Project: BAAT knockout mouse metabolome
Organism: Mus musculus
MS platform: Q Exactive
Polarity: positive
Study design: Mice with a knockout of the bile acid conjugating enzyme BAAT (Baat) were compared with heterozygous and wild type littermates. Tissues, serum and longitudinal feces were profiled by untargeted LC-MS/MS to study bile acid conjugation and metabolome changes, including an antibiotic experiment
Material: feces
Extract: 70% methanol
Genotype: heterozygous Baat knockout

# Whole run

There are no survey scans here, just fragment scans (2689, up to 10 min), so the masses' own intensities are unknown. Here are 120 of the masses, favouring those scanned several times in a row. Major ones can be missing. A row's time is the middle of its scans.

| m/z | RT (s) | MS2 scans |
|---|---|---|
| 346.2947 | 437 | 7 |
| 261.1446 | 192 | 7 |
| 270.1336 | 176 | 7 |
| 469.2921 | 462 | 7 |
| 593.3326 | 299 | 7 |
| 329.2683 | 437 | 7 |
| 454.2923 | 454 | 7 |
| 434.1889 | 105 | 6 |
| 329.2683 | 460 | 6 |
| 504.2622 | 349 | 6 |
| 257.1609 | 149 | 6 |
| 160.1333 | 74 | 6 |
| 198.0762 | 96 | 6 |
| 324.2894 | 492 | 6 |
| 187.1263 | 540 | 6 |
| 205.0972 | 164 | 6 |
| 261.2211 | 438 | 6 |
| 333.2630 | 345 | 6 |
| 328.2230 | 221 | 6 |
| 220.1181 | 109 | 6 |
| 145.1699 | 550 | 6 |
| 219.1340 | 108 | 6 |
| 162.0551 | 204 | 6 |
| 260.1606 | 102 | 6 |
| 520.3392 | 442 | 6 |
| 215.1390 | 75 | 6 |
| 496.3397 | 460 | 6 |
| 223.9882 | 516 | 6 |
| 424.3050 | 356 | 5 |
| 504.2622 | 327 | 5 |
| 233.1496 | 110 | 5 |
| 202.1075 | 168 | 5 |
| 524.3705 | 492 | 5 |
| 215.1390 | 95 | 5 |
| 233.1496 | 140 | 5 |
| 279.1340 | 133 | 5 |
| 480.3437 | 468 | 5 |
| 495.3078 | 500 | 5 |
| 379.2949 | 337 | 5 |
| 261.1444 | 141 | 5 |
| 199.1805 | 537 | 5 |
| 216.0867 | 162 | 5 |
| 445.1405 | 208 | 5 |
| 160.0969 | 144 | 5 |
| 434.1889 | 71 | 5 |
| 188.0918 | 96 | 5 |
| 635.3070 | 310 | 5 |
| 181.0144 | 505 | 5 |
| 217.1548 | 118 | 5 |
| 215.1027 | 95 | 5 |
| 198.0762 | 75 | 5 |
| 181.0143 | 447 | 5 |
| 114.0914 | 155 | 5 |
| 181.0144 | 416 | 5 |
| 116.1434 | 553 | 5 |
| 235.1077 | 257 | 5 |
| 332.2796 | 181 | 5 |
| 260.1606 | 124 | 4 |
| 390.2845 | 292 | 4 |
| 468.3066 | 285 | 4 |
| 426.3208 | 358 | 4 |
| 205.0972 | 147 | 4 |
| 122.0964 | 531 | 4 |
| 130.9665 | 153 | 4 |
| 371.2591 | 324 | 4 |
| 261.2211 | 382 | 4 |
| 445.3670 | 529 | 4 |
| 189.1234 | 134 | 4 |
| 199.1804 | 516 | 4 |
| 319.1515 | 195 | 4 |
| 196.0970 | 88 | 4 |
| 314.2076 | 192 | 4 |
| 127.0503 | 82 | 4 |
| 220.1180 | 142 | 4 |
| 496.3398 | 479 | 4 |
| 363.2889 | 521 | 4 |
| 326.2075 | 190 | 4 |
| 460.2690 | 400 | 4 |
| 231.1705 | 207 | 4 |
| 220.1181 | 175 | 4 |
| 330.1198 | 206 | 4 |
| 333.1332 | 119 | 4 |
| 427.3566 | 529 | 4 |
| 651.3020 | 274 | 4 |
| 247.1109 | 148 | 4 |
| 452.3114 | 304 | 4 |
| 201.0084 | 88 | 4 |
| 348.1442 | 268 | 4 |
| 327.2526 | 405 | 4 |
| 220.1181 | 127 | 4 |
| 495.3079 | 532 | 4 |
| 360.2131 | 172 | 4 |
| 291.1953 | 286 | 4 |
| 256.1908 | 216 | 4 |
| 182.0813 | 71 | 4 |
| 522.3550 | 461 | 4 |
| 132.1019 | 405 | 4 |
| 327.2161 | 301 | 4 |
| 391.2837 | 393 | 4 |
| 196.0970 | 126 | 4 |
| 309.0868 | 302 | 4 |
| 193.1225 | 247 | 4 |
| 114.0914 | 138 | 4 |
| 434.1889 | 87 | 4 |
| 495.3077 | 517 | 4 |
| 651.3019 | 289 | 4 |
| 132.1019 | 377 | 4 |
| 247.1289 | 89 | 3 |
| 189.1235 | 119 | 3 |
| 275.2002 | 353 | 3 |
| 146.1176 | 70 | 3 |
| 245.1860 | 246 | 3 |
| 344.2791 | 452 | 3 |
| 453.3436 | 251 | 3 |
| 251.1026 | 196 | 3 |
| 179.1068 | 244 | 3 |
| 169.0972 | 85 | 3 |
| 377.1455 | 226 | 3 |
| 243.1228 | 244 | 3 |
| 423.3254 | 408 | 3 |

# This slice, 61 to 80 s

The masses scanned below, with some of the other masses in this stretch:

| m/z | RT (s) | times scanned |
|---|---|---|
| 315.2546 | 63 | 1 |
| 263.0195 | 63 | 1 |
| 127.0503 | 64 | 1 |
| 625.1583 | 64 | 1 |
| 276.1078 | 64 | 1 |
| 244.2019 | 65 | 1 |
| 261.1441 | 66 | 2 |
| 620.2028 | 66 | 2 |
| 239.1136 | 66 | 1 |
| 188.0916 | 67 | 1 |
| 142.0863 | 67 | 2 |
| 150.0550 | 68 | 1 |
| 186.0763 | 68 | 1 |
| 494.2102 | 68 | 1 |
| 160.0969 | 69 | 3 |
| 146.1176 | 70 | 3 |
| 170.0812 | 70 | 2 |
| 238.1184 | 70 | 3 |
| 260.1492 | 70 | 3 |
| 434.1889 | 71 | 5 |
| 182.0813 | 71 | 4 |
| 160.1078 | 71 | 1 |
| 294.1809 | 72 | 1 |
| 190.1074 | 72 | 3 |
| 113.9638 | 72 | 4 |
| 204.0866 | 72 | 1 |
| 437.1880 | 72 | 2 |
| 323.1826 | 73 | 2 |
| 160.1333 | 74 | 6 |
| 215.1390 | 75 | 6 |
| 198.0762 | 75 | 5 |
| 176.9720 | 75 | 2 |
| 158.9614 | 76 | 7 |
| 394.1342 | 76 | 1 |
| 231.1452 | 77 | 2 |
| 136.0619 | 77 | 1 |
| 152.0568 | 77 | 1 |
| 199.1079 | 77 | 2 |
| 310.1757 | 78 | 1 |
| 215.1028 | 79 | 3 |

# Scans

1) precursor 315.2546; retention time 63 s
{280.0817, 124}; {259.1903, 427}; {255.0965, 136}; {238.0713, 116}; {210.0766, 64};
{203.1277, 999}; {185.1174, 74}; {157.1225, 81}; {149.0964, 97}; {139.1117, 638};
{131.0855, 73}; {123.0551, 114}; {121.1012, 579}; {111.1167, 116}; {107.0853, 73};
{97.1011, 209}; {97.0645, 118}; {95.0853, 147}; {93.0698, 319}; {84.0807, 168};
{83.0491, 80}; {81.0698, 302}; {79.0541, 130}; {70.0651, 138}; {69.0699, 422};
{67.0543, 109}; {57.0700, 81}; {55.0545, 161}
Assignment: Small ions: 157.1225 C9H17O2+, 139.1117 C9H15O+, 111.1167 C8H15+, 107.0853 C8H11+, 97.1011 C7H13+, 97.0645 C6H9O+, 95.0853 C7H11+, 93.0698 C7H9+, 84.0807 C5H10N+, 83.0491 C5H7O+, 81.0698 C6H9+, 79.0541 C6H7+, 70.0651 C4H8N+, 69.0699 C5H9+, 67.0543 C5H7+, 57.0700 C4H9+, 55.0545 C4H7+.

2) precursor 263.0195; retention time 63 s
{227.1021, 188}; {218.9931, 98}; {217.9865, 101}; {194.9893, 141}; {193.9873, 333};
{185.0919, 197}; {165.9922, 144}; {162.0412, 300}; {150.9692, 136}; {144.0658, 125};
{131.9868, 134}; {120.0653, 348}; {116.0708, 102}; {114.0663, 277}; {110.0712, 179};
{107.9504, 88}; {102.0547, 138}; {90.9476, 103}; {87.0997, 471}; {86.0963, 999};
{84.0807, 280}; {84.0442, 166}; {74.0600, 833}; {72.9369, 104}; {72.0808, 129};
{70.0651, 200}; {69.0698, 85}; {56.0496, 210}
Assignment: Small ions: 114.0663 C4H8N3O+, 110.0712 C5H8N3+, 56.0496 C3H6N+.

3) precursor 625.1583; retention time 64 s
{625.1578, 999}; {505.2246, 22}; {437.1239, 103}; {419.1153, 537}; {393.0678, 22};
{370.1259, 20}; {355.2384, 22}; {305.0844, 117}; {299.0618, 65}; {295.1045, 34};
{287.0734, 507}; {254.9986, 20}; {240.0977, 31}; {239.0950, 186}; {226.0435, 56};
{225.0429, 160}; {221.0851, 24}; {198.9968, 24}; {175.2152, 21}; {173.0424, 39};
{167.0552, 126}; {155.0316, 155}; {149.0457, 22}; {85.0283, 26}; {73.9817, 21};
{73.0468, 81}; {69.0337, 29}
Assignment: C22H34NaO19+; most likely C22H34O19 as [M+Na]+. No structure assigned.
Chance of each structure for C22H34O19 [M+Na]+:
  Ribocitrin, O=C(O)CCC(CC(=O)O)(OC1OC(CO)C(OC2OC(CO)C(O)C2OC2OC(CO)C(O)C2O)C1O)C(=O)O (0.46)
  O=C(O)CCC(CC(=O)O)(OC1OC(CO)C(OC2OC(CO)C(O)C2O)C1OC1OC(CO)C(O)C1O)C(=O)O (0.18)
  something else (0.36)
Peak assignments:
  69.0337 = C4H5O+
  85.0283 = C4H5O2+
  155.0316 = C5H8NaO4+
  167.0552 = C5H11O6+
  173.0424 = C5H10NaO5+
  287.0734 = C10H16NaO8+
  299.0618 = C9H15O11+
  305.0844 = C10H18NaO9+
  419.1153 = C15H24NaO12+
  625.1578 = C22H34NaO19+ precursor

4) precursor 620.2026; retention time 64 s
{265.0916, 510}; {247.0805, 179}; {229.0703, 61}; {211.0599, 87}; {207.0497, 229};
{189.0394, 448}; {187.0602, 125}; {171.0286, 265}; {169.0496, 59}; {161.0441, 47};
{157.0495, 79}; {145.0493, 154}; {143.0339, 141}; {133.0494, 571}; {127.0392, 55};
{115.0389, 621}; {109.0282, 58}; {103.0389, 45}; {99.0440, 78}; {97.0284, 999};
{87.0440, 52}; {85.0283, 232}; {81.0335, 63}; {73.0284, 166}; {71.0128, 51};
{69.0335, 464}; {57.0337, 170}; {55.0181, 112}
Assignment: Elutes with scan 3, and the two masses fit one molecule, C22H34O19, as [M+Na]+ there and [M+NH4]+ here. The ion is then C22H38NO19+.
Chance of each structure for C22H34O19 [M+NH4]+:
  Ribocitrin, O=C(O)CCC(CC(=O)O)(OC1OC(CO)C(OC2OC(CO)C(O)C2OC2OC(CO)C(O)C2O)C1O)C(=O)O (0.43)
  O=C(O)CCC(CC(=O)O)(OC1OC(CO)C(OC2OC(CO)C(O)C2O)C1OC1OC(CO)C(O)C1O)C(=O)O (0.11)
  something else (0.46)
Peak assignments:
  55.0181 = C3H3O+
  57.0337 = C3H5O+
  69.0335 = C4H5O+
  71.0128 = C3H3O2+
  73.0284 = C3H5O2+
  81.0335 = C5H5O+
  85.0283 = C4H5O2+
  87.0440 = C4H7O2+
  97.0284 = C5H5O2+
  99.0440 = C5H7O2+
  103.0389 = C4H7O3+
  109.0282 = C6H5O2+
  115.0389 = C5H7O3+
  127.0392 = C6H7O3+
  133.0494 = C5H9O4+
  143.0339 = C6H7O4+
  145.0493 = C6H9O4+
  157.0495 = C7H9O4+
  161.0441 = C6H9O5+
  169.0496 = C8H9O4+
  171.0286 = C7H7O5+
  187.0602 = C8H11O5+
  189.0394 = C7H9O6+
  207.0497 = C7H11O7+
  211.0599 = C10H11O5+
  229.0703 = C10H13O6+
  247.0805 = C10H15O7+
  265.0916 = C10H17O8+

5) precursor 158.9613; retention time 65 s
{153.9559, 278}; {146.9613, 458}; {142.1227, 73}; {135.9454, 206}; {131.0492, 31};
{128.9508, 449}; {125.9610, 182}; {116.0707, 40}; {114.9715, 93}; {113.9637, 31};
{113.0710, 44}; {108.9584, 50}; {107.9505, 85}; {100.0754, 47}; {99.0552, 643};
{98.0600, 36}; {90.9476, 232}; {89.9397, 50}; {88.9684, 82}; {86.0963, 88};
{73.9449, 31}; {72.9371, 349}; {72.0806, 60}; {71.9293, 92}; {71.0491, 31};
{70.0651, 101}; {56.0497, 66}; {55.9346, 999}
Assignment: Likely salt cluster ion.

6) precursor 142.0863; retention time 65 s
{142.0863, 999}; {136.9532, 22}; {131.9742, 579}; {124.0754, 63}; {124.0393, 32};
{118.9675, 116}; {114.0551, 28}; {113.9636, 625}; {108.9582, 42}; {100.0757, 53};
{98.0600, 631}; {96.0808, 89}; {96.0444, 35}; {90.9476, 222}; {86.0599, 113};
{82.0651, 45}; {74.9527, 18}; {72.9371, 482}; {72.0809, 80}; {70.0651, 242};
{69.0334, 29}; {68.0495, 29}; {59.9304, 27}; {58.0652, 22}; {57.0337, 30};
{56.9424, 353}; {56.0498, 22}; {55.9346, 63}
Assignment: Ion formula C7H12NO2+; adduct and structure open. Much of the strong signal is not assigned to this ion.

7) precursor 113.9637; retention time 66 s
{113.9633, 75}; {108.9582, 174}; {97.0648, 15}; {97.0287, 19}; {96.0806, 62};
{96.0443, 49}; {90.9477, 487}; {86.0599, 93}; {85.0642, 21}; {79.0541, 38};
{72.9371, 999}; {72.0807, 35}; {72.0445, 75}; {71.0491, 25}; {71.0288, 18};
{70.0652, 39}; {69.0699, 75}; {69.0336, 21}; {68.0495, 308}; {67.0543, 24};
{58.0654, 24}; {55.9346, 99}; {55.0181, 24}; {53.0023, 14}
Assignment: Reads as iron adduct ion (FeC2H4NO+).

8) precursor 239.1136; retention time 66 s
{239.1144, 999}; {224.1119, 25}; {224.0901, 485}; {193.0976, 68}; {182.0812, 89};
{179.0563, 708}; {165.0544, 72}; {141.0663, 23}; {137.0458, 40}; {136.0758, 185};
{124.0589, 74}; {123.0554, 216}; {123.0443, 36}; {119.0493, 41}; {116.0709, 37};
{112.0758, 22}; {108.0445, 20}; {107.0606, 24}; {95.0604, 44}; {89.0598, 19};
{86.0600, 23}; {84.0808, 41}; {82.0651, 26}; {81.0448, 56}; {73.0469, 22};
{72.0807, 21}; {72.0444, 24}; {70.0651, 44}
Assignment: C10H15N4O3+; most likely C10H14N4O3 as [M+H]+. No structure assigned.
Chance of each structure for C10H14N4O3 [M+H]+:
  CC1=Nc2c([nH]c(=O)[nH]c2=O)N(CCO)C1C (0.10)
  something else (0.90)
Peak assignments:
  70.0651 = C4H8N+ (C6H7N3O3 lost)
  81.0448 = C4H5N2+ (C6H10N2O3 lost)
  84.0808 = C5H10N+ (C5H5N3O3 lost)
  95.0604 = C5H7N2+ (C5H8N2O3 lost)
  116.0709 = C5H10NO2+ (C5H5N3O lost)
  119.0493 = C8H7O+ (C2H8N4O2 lost)
  123.0443 = C7H7O2+ (C3H8N4O lost)
  123.0554 = C6H7N2O+ (C4H8N2O2 lost)
  136.0758 = C8H10NO+ (C2H5N3O2 lost)
  137.0458 = C5H5N4O+ (C5H10O2 lost)
  179.0563 = C7H7N4O2+ (C3H8O lost)
  182.0812 = C9H12NO3+ (CH3N3 lost)
  224.0901 = C9H12N4O3+•
  239.1144 = C10H15N4O3+ precursor

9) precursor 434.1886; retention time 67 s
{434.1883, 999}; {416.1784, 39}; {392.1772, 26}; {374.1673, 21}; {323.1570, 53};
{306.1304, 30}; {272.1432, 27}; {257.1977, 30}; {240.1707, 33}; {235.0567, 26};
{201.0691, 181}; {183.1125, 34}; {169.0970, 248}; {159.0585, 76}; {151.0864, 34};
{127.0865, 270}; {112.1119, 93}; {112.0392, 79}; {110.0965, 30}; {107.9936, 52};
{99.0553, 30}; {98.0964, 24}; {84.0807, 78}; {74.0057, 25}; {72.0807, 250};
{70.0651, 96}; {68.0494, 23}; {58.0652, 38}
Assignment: C17H32N5O4S2+; most likely C17H31N5O4S2 as [M+H]+. No structure assigned.
Peak assignments:
  58.0652 = C3H8N+
  68.0494 = C4H6N+
  70.0651 = C4H8N+
  72.0807 = C4H10N+
  74.0057 = C2H4NS+
  84.0807 = C5H10N+
  98.0964 = C6H12N+
  99.0553 = C4H7N2O+
  107.9936 = C2H6NS2+
  110.0965 = C7H12N+
  112.0392 = C5H6NO2+
  112.1119 = C7H14N+
  127.0865 = C6H11N2O+
  151.0864 = C8H11N2O+
  159.0585 = C6H11N2OS+
  169.0970 = C8H13N2O2+
  183.1125 = C9H15N2O2+
  240.1707 = C12H22N3O2+ (C5H10N2O2S2 lost)
  257.1977 = C12H25N4O2+ (C5H7NO2S2 lost)
  272.1432 = C12H22N3O2S+ (C5H10N2O2S lost)
  306.1304 = C12H24N3O2S2+ (C5H8N2O2 lost)
  323.1570 = C12H27N4O2S2+ (C5H5NO2 lost)
  374.1673 = C15H28N5O2S2+ (C2H4O2 lost)
  392.1772 = C15H30N5O3S2+ (C2H2O lost)
  416.1784 = C17H30N5O3S2+ (H2O lost)
  434.1883 = C17H32N5O4S2+ precursor

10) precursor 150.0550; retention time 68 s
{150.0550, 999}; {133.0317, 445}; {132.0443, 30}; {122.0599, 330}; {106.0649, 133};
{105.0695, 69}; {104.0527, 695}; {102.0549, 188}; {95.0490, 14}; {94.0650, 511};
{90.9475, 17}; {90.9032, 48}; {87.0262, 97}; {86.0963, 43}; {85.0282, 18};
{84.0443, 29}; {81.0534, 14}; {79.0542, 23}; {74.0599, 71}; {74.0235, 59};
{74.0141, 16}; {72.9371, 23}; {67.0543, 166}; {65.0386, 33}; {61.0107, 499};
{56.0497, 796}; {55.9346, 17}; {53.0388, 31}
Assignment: Ion formula C8H8NO2+; adduct and structure open.

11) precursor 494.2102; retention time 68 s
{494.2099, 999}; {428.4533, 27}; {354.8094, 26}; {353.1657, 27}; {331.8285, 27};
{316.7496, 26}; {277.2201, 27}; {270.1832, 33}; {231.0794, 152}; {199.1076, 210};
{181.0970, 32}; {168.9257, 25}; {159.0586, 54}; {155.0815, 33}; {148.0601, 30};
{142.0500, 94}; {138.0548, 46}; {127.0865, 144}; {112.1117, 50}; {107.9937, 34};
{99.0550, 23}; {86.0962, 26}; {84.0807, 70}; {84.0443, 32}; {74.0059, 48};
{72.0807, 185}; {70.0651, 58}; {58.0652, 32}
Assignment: Small ions: 155.0815 C7H11N2O2+, 142.0500 C6H8NO3+, 138.0548 C7H8NO2+, 127.0865 C6H11N2O+, 112.1117 C7H14N+, 99.0550 C4H7N2O+, 86.0962 C5H12N+, 84.0807 C5H10N+, 84.0443 C4H6NO+, 72.0807 C4H10N+, 70.0651 C4H8N+, 58.0652 C3H8N+. Formula candidates: C27H32N3O4S+ 0.42.

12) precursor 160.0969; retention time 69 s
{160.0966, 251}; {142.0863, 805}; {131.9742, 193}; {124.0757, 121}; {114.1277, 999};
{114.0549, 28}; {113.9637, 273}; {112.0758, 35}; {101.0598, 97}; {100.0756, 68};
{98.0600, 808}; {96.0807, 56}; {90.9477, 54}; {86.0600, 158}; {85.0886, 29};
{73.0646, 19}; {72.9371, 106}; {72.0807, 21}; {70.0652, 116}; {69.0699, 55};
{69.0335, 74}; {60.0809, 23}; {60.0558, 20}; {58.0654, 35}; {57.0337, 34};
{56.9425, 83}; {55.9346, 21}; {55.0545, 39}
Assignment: C7H14NO3+; most likely C7H13NO3 as [M+H]+. No structure assigned.
Chance of each structure for C7H13NO3 [M+H]+:
  1-(2,3-dihydroxypropyl)pyrrolidin-2-one, O=C1CCCN1CC(O)CO (in silico) (0.12)
  something else (0.88)
Peak assignments:
  69.0335 = C4H5O+ (C3H9NO2 lost)
  69.0699 = C5H9+ (C2H5NO3 lost)
  70.0652 = C4H8N+ (C3H6O3 lost)
  86.0600 = C4H8NO+ (C3H6O2 lost)
  96.0807 = C6H10N+ (CH2O2 + H2O lost)
  98.0600 = C5H8NO+ (C2H6O2 lost)
  100.0756 = C5H10NO+ (C2H4O2 lost)
  101.0598 = C5H9O2+ (C2H5NO lost)
  124.0757 = C7H10NO+ (2 H2O lost)
  142.0863 = C7H12NO2+ (H2O lost)
  160.0966 = C7H14NO3+ precursor

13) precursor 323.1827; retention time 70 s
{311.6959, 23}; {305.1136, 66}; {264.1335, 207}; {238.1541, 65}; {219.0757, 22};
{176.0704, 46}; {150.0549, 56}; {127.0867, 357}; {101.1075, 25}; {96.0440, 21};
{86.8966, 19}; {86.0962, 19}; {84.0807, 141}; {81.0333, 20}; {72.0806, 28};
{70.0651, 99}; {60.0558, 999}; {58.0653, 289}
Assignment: Best ion formula, uncertain: C14H23N6O3+.
Peak assignments:
  58.0653 = C3H8N+
  70.0651 = C4H8N+
  84.0807 = C5H10N+
  127.0867 = C6H11N2O+ (C8H12N4O2 lost)
  150.0549 = C8H8NO2+ (C6H15N5O lost)
  176.0704 = C10H10NO2+ (C4H13N5O lost)
  238.1541 = C12H20N3O2+ (C2H3N3O lost)
  264.1335 = C13H18N3O3+ (CH5N3 lost)

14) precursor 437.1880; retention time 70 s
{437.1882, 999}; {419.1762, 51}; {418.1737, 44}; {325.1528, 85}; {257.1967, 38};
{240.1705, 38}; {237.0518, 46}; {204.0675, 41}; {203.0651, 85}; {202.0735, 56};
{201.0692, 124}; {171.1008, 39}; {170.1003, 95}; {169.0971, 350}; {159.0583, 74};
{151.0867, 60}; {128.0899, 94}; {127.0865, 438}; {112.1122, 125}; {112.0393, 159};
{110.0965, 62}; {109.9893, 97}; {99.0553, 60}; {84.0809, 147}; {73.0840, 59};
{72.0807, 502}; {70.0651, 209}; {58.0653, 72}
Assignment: Small ions: 169.0971 C8H13N2O2+, 151.0867 C8H11N2O+, 127.0865 C6H11N2O+, 112.1122 C7H14N+, 112.0393 C5H6NO2+, 110.0965 C7H12N+, 99.0553 C4H7N2O+, 84.0809 C5H10N+, 72.0807 C4H10N+, 70.0651 C4H8N+, 58.0653 C3H8N+.

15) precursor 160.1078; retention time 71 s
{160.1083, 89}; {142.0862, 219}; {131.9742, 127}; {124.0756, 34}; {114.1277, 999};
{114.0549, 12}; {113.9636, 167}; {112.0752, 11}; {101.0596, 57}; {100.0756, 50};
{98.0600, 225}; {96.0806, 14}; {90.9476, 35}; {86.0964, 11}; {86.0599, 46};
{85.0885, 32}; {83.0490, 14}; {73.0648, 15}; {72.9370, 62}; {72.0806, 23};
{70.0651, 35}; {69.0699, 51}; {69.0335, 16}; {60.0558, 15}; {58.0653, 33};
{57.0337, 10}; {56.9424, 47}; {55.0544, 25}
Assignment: C6H14N3O2+; most likely C6H13N3O2 as [M+H]+. No structure assigned. Much of the strong signal is not assigned to this ion.

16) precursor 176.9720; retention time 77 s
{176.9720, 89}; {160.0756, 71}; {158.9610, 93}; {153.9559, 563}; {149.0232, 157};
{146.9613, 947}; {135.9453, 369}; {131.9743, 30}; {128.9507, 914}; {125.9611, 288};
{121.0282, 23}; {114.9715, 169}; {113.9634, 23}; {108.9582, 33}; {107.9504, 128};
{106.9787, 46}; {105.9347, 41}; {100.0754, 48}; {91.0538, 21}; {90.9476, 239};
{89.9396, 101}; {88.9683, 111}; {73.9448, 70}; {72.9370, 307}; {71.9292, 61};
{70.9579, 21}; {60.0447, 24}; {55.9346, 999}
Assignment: Likely inorganic or metal-containing ion.

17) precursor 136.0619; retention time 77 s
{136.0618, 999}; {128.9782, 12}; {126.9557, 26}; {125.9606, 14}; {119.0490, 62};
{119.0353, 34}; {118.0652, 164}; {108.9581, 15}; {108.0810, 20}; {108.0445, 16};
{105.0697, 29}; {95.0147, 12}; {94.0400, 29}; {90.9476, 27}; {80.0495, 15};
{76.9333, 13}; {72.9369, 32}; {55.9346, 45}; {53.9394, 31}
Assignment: Best ion formula, uncertain: C5H6N5+.

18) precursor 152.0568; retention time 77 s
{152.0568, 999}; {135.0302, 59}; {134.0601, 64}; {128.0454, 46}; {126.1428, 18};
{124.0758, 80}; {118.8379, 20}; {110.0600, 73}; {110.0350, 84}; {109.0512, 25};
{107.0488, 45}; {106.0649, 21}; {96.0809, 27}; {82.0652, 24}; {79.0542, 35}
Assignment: Ion formula C5H6N5O+; adduct and structure open.

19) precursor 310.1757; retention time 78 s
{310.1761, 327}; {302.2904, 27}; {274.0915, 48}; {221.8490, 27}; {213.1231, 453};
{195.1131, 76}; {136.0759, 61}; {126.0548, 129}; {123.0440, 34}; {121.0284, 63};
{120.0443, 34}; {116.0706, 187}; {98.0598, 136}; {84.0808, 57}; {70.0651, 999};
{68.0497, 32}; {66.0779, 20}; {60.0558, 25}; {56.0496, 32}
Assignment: Likely Pro-Pro-Pro, O=C(O)C1CCCN1C(=O)C1CCCN1C(=O)C1CCCN1 or a close isomer (C15H23N3O4, [M+H]+).
Peak assignments:
  70.0651 = C4H8N+
  84.0808 = C5H10N+
  98.0598 = C5H8NO+
  116.0706 = C5H10NO2+ (C10H14N2O2 lost)
  121.0284 = C7H5O2+ (C8H19N3O2 lost)
  126.0548 = C6H8NO2+ (C9H16N2O2 lost)
  136.0759 = C8H10NO+ (C7H14N2O3 lost)
  195.1131 = C10H15N2O2+ (C5H9NO2 lost)
  213.1231 = C10H17N2O3+ (C5H7NO lost)
  310.1761 = C15H24N3O4+ precursor

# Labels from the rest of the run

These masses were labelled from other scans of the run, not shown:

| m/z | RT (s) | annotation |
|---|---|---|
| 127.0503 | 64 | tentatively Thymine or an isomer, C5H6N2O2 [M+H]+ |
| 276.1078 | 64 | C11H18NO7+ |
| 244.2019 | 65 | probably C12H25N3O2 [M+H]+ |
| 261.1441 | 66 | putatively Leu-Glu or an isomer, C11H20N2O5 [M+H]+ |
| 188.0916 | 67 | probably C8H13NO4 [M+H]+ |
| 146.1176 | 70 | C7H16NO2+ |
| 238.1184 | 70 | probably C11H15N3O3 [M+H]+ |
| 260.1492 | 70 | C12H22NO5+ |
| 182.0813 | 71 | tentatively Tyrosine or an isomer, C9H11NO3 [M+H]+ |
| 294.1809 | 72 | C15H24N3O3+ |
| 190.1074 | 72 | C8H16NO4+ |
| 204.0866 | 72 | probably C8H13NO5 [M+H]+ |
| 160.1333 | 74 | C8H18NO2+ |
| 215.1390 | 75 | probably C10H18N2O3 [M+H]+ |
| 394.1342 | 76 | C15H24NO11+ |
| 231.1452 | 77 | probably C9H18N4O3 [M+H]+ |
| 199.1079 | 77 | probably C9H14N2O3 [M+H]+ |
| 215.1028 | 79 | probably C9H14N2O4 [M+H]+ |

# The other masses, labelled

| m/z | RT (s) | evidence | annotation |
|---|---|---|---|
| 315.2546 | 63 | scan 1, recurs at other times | unlabelled (perhaps background, or a peak's tail) |
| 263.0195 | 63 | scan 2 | unlabelled |
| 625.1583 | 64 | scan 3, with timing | probably [M+Na]+ of the molecule that gives 620.2028 (C22H34O19) |
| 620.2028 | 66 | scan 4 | probably C22H34O19 [M+NH4]+ |
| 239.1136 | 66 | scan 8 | probably C10H14N4O3 [M+H]+ |
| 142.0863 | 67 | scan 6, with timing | probably [M+H-H2O]+ of the molecule that gives 160.0969 (C7H13NO3) |
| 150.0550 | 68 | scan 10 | probably C8H8NO2+ |
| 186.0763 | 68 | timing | probably [M+H-H2O]+ of the molecule that gives 204.0866 (C8H13NO5) |
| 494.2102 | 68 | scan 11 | unlabelled |
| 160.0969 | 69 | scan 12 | probably C7H13NO3 [M+H]+ |
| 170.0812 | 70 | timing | probably [M+H-H2O]+ of the molecule that gives 188.0916 (C8H13NO4) |
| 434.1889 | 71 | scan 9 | probably C17H31N5O4S2 [M+H]+ |
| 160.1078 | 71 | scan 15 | probably C6H13N3O2 [M+H]+ (the spectrum may be mixed) |
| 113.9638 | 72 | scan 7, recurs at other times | probably an iron adduct ion (perhaps background, or a peak's tail) |
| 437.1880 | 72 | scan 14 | unlabelled |
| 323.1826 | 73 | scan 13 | tentatively C14H23N6O3+ |
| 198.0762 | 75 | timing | probably [M+H-NH3]+ of the molecule that gives 215.1028 (C9H14N2O4) |
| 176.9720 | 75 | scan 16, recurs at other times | probably an inorganic or metal-containing ion (perhaps background, or a peak's tail) |
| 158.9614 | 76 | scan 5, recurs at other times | probably a salt cluster ion (perhaps background, or a peak's tail) |
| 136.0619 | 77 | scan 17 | tentatively C5H6N5+ |
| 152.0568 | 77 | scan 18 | probably C5H6N5O+ |
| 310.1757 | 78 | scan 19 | likely Pro-Pro-Pro or an isomer, C15H23N3O4 [M+H]+ |

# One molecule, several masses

- At 66 s, 2 masses probably come from one molecule, C22H34O19: 620.2028 [M+NH4]+ and 625.1583 [M+Na]+.
- At 67 s, 2 masses probably come from one molecule, C8H13NO4: 188.0916 [M+H]+ and 170.0812 [M+H-H2O]+.
- At 69 s, 2 masses probably come from one molecule, C7H13NO3: 160.0969 [M+H]+ and 142.0863 [M+H-H2O]+.
- At 72 s, 2 masses probably come from one molecule, C8H13NO5: 204.0866 [M+H]+ and 186.0763 [M+H-H2O]+.
- At 79 s, 2 masses probably come from one molecule, C9H14N2O4: 215.1028 [M+H]+ and 198.0762 [M+H-NH3]+.